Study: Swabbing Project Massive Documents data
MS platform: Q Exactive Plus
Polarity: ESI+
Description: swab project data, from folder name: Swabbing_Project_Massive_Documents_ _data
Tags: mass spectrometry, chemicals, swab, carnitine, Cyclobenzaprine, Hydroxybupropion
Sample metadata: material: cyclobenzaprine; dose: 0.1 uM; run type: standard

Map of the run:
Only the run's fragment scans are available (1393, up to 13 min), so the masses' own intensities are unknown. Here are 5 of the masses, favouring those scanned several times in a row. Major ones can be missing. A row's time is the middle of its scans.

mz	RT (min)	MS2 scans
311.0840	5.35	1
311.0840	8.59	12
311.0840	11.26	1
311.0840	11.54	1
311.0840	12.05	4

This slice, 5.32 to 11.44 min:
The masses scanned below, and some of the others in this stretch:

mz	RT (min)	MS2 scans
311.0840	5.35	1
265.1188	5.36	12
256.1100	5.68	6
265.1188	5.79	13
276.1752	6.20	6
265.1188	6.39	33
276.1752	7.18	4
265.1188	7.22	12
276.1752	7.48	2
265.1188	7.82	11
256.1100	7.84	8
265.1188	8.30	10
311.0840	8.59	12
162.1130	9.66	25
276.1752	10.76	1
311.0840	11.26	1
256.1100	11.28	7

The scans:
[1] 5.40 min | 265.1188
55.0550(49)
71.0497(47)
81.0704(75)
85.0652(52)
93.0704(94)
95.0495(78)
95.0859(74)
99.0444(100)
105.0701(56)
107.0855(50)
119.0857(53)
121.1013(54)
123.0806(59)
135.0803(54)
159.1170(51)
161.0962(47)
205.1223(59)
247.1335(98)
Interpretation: Tentative composition C13H17N2O4+. A better scan would help confirm this.
Candidates for C13H16N2O4 [M+H]+, with the chance of each:
  Phenylacetylglutamine, NC(=O)CCC(NC(=O)Cc1ccccc1)C(=O)O 0.17
  something else 0.83
Fragment ions:
  161.0962 C11H13O+
  159.1170 C12H15+
  135.0803 C9H11O+
  123.0806 C8H11O+
  121.1013 C9H13+
  119.0857 C9H11+
  107.0855 C8H11+
  105.0701 C8H9+
  99.0444 C5H7O2+
  95.0859 C7H11+
  95.0495 C6H7O+
  93.0704 C7H9+
  85.0652 C5H9O+
  81.0704 C6H9+
  71.0497 C4H7O+
  55.0550 C4H7+

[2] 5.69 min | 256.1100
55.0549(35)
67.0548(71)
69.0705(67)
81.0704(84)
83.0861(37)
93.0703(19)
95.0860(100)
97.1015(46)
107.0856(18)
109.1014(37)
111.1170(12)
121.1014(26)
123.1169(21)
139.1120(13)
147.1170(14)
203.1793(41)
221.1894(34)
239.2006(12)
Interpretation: Tentative composition C13H19ClNO2+. This spectrum alone may not be enough to confirm it.
Fragment ions:
  147.1170 C11H15+
  139.1120 C9H15O+
  123.1169 C9H15+
  121.1014 C9H13+
  111.1170 C8H15+
  109.1014 C8H13+
  107.0856 C8H11+
  97.1015 C7H13+
  95.0860 C7H11+
  93.0703 C7H9+
  83.0861 C6H11+
  81.0704 C6H9+
  69.0705 C5H9+
  67.0548 C5H7+
  55.0549 C4H7+

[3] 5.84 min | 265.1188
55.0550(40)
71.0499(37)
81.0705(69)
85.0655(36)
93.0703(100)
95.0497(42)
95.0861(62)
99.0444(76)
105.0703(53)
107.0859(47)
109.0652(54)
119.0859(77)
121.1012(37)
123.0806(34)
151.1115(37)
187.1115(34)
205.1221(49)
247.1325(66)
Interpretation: Tentative composition C13H17N2O4+. A better scan would help confirm this.
Candidates for C13H16N2O4 [M+H]+, with the chance of each:
  Phenylacetylglutamine, NC(=O)CCC(NC(=O)Cc1ccccc1)C(=O)O 0.18
  something else 0.82
Fragment ions:
  151.1115 C10H15O+
  123.0806 C8H11O+
  121.1012 C9H13+
  119.0859 C9H11+
  109.0652 C7H9O+
  107.0859 C8H11+
  105.0703 C8H9+
  99.0444 C5H7O2+
  95.0861 C7H11+
  95.0497 C6H7O+
  93.0703 C7H9+
  85.0655 C5H9O+
  81.0705 C6H9+
  71.0499 C4H7O+
  55.0550 C4H7+

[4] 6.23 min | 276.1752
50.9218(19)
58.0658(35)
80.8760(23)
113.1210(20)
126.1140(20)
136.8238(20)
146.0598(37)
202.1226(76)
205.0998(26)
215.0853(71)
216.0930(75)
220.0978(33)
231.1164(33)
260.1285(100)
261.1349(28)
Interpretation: The ion is C20H22N+.

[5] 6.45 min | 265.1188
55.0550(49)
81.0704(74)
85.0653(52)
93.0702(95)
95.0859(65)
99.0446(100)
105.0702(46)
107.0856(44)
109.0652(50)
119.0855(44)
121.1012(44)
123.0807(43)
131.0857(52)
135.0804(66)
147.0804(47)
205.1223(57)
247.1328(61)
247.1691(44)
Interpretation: The ion is C13H17N2O4+. A better scan would help confirm this.
Fragment ions:
  147.0804 C10H11O+
  135.0804 C9H11O+
  131.0857 C10H11+
  123.0807 C8H11O+
  121.1012 C9H13+
  119.0855 C9H11+
  109.0652 C7H9O+
  107.0856 C8H11+
  105.0702 C8H9+
  99.0446 C5H7O2+
  95.0859 C7H11+
  93.0702 C7H9+
  85.0653 C5H9O+
  81.0704 C6H9+
  55.0550 C4H7+

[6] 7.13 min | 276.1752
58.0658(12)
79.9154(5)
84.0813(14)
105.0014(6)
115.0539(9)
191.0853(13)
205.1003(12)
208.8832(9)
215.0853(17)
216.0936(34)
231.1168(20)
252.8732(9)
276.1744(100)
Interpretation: [M+H]+ of C20H21N; probably cyclobenzaprine, CN(C)CCC=C1c2ccccc2C=Cc2ccccc21 or a near isomer.
Candidates for C20H21N [M+H]+, with the chance of each:
  cyclobenzaprine, CN(C)CCC=C1c2ccccc2C=Cc2ccccc21 0.37
  something else 0.63
Fragment ions:
  276.1744 C20H22N+ precursor
  231.1168 C18H15+ (loss of C2H7N)
  216.0936 C17H12+•
  205.1003 C16H13+ (loss of C4H9N)
  191.0853 C15H11+ (loss of C5H11N)
  115.0539 C9H7+
  84.0813 C5H10N+
  58.0658 C3H8N+

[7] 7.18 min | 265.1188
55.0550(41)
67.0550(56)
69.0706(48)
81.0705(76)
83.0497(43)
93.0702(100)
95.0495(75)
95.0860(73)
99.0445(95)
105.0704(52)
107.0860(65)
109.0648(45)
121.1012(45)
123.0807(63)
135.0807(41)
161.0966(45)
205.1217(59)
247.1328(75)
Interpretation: The ion is C13H17N2O4+. A better scan would help confirm this.
Fragment ions:
  161.0966 C11H13O+
  135.0807 C9H11O+
  123.0807 C8H11O+
  121.1012 C9H13+
  109.0648 C7H9O+
  107.0860 C8H11+
  105.0704 C8H9+
  99.0445 C5H7O2+
  95.0860 C7H11+
  95.0495 C6H7O+
  93.0702 C7H9+
  83.0497 C5H7O+
  81.0705 C6H9+
  69.0706 C5H9+
  67.0550 C5H7+
  55.0550 C4H7+

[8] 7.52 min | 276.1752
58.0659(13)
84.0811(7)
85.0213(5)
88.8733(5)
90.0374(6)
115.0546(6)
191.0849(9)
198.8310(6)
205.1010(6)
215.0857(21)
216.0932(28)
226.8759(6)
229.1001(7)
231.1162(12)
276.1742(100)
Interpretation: [M+H]+ of C20H21N; probably cyclobenzaprine, CN(C)CCC=C1c2ccccc2C=Cc2ccccc21 or a near isomer.
Candidates for C20H21N [M+H]+, with the chance of each:
  cyclobenzaprine, CN(C)CCC=C1c2ccccc2C=Cc2ccccc21 0.37
  something else 0.63
Fragment ions:
  276.1742 C20H22N+ precursor
  231.1162 C18H15+ (loss of C2H7N)
  216.0932 C17H12+•
  205.1010 C16H13+ (loss of C4H9N)
  191.0849 C15H11+ (loss of C5H11N)
  115.0546 C9H7+
  84.0811 C5H10N+
  58.0659 C3H8N+

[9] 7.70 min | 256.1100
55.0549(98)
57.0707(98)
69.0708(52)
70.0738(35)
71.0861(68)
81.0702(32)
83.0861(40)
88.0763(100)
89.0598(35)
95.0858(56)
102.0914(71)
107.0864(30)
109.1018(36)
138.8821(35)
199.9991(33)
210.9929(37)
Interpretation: Likely formula C13H18ClNO2 ([M+H]+, ion C13H19ClNO2+). A better scan would help confirm this.
Fragment ions:
  109.1018 C8H13+
  107.0864 C8H11+
  102.0914 C5H12NO+
  95.0858 C7H11+
  88.0763 C4H10NO+
  83.0861 C6H11+
  81.0702 C6H9+
  71.0861 C5H11+
  69.0708 C5H9+
  57.0707 C4H9+
  55.0549 C4H7+

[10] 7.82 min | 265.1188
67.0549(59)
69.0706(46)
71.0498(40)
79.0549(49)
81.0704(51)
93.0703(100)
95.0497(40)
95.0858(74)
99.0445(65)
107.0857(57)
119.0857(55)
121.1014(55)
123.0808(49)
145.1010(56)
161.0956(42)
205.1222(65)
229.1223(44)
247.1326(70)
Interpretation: [M+H]+ of C13H16N2O4, probably Phenylacetylglutamine, NC(=O)CCC(NC(=O)Cc1ccccc1)C(=O)O. Class: Carboxylic acids and derivatives. A better scan would help confirm this.
Candidates for C13H16N2O4 [M+H]+, with the chance of each:
  Phenylacetylglutamine, NC(=O)CCC(NC(=O)Cc1ccccc1)C(=O)O 0.75
  something else 0.25
Fragment ions:
  161.0956 C11H13O+
  145.1010 C11H13+
  123.0808 C8H11O+
  121.1014 C9H13+
  119.0857 C9H11+
  107.0857 C8H11+
  99.0445 C5H7O2+
  95.0858 C7H11+
  95.0497 C6H7O+
  93.0703 C7H9+
  81.0704 C6H9+
  79.0549 C6H7+
  71.0498 C4H7O+
  69.0706 C5H9+
  67.0549 C5H7+

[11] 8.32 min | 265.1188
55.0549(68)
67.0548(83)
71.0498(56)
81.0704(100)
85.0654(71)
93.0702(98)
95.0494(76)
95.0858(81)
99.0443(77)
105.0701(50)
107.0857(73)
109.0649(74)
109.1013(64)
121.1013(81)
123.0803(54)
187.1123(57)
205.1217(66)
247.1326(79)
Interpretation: [M+H]+ of C13H16N2O4, probably Phenylacetylglutamine, NC(=O)CCC(NC(=O)Cc1ccccc1)C(=O)O. A better scan would help confirm this.
Candidates for C13H16N2O4 [M+H]+, with the chance of each:
  Phenylacetylglutamine, NC(=O)CCC(NC(=O)Cc1ccccc1)C(=O)O 0.75
  something else 0.25
Fragment ions:
  123.0803 C8H11O+
  121.1013 C9H13+
  109.1013 C8H13+
  109.0649 C7H9O+
  107.0857 C8H11+
  105.0701 C8H9+
  99.0443 C5H7O2+
  95.0858 C7H11+
  95.0494 C6H7O+
  93.0702 C7H9+
  85.0654 C5H9O+
  81.0704 C6H9+
  71.0498 C4H7O+
  67.0548 C5H7+
  55.0549 C4H7+

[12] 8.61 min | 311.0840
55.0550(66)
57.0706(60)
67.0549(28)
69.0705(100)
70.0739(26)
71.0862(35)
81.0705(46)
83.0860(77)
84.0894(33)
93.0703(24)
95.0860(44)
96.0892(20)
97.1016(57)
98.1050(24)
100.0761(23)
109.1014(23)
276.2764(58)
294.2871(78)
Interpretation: Low-mass fragments fit 109.1014 C8H13+, 97.1016 C7H13+, 95.0860 C7H11+, 93.0703 C7H9+, 83.0860 C6H11+, 81.0705 C6H9+, 71.0862 C5H11+, 69.0705 C5H9+, 67.0549 C5H7+, 57.0706 C4H9+, 55.0550 C4H7+.

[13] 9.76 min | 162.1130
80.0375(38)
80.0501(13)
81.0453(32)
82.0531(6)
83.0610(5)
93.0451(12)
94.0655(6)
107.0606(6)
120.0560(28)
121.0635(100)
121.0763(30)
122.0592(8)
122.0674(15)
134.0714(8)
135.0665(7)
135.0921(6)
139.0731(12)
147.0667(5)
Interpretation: The ion is C7H16NO3+. A better scan would help confirm this. Some main peaks are unassigned, so the spectrum may be mixed.

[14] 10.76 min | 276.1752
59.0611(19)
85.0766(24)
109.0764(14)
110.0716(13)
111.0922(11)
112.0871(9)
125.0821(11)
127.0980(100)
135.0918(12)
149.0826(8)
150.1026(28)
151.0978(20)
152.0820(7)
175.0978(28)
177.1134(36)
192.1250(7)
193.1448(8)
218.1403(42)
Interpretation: The ion is C20H22N+. A better scan would help confirm this. Some main peaks are unassigned, so the spectrum may be mixed.

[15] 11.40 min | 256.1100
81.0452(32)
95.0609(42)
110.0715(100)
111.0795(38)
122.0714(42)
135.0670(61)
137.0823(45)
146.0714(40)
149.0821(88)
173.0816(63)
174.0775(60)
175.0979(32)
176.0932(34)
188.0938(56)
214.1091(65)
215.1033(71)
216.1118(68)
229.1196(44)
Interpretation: Reads as magnesium adduct ion (MgC18H16+).

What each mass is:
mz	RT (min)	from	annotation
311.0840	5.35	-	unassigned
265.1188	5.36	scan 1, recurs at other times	tentatively C13H17N2O4+ (perhaps background, or a peak's tail)
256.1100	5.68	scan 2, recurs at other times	tentatively C13H19ClNO2+ (perhaps background, or a peak's tail)
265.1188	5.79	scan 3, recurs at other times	tentatively C13H17N2O4+ (perhaps background, or a peak's tail)
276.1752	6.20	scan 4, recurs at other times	probably C20H22N+ (perhaps background, or a peak's tail)
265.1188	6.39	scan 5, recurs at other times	probably C13H17N2O4+ (perhaps background, or a peak's tail)
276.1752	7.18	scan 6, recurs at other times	likely cyclobenzaprine or an isomer, C20H21N [M+H]+ (perhaps background, or a peak's tail)
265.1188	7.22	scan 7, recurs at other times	probably C13H17N2O4+ (perhaps background, or a peak's tail)
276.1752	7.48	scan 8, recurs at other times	likely cyclobenzaprine or an isomer, C20H21N [M+H]+ (perhaps background, or a peak's tail)
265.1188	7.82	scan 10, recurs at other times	likely Phenylacetylglutamine, C13H16N2O4 [M+H]+ (perhaps background, or a peak's tail)
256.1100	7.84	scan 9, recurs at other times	probably C13H18ClNO2 [M+H]+ (perhaps background, or a peak's tail)
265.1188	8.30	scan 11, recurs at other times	likely Phenylacetylglutamine, C13H16N2O4 [M+H]+ (perhaps background, or a peak's tail)
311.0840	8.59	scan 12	unassigned
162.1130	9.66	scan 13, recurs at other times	probably C7H16NO3+ (the spectrum may be mixed) (perhaps background, or a peak's tail)
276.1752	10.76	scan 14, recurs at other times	probably C20H22N+ (the spectrum may be mixed) (perhaps background, or a peak's tail)
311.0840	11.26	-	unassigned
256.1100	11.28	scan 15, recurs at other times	probably a magnesium adduct ion (perhaps background, or a peak's tail)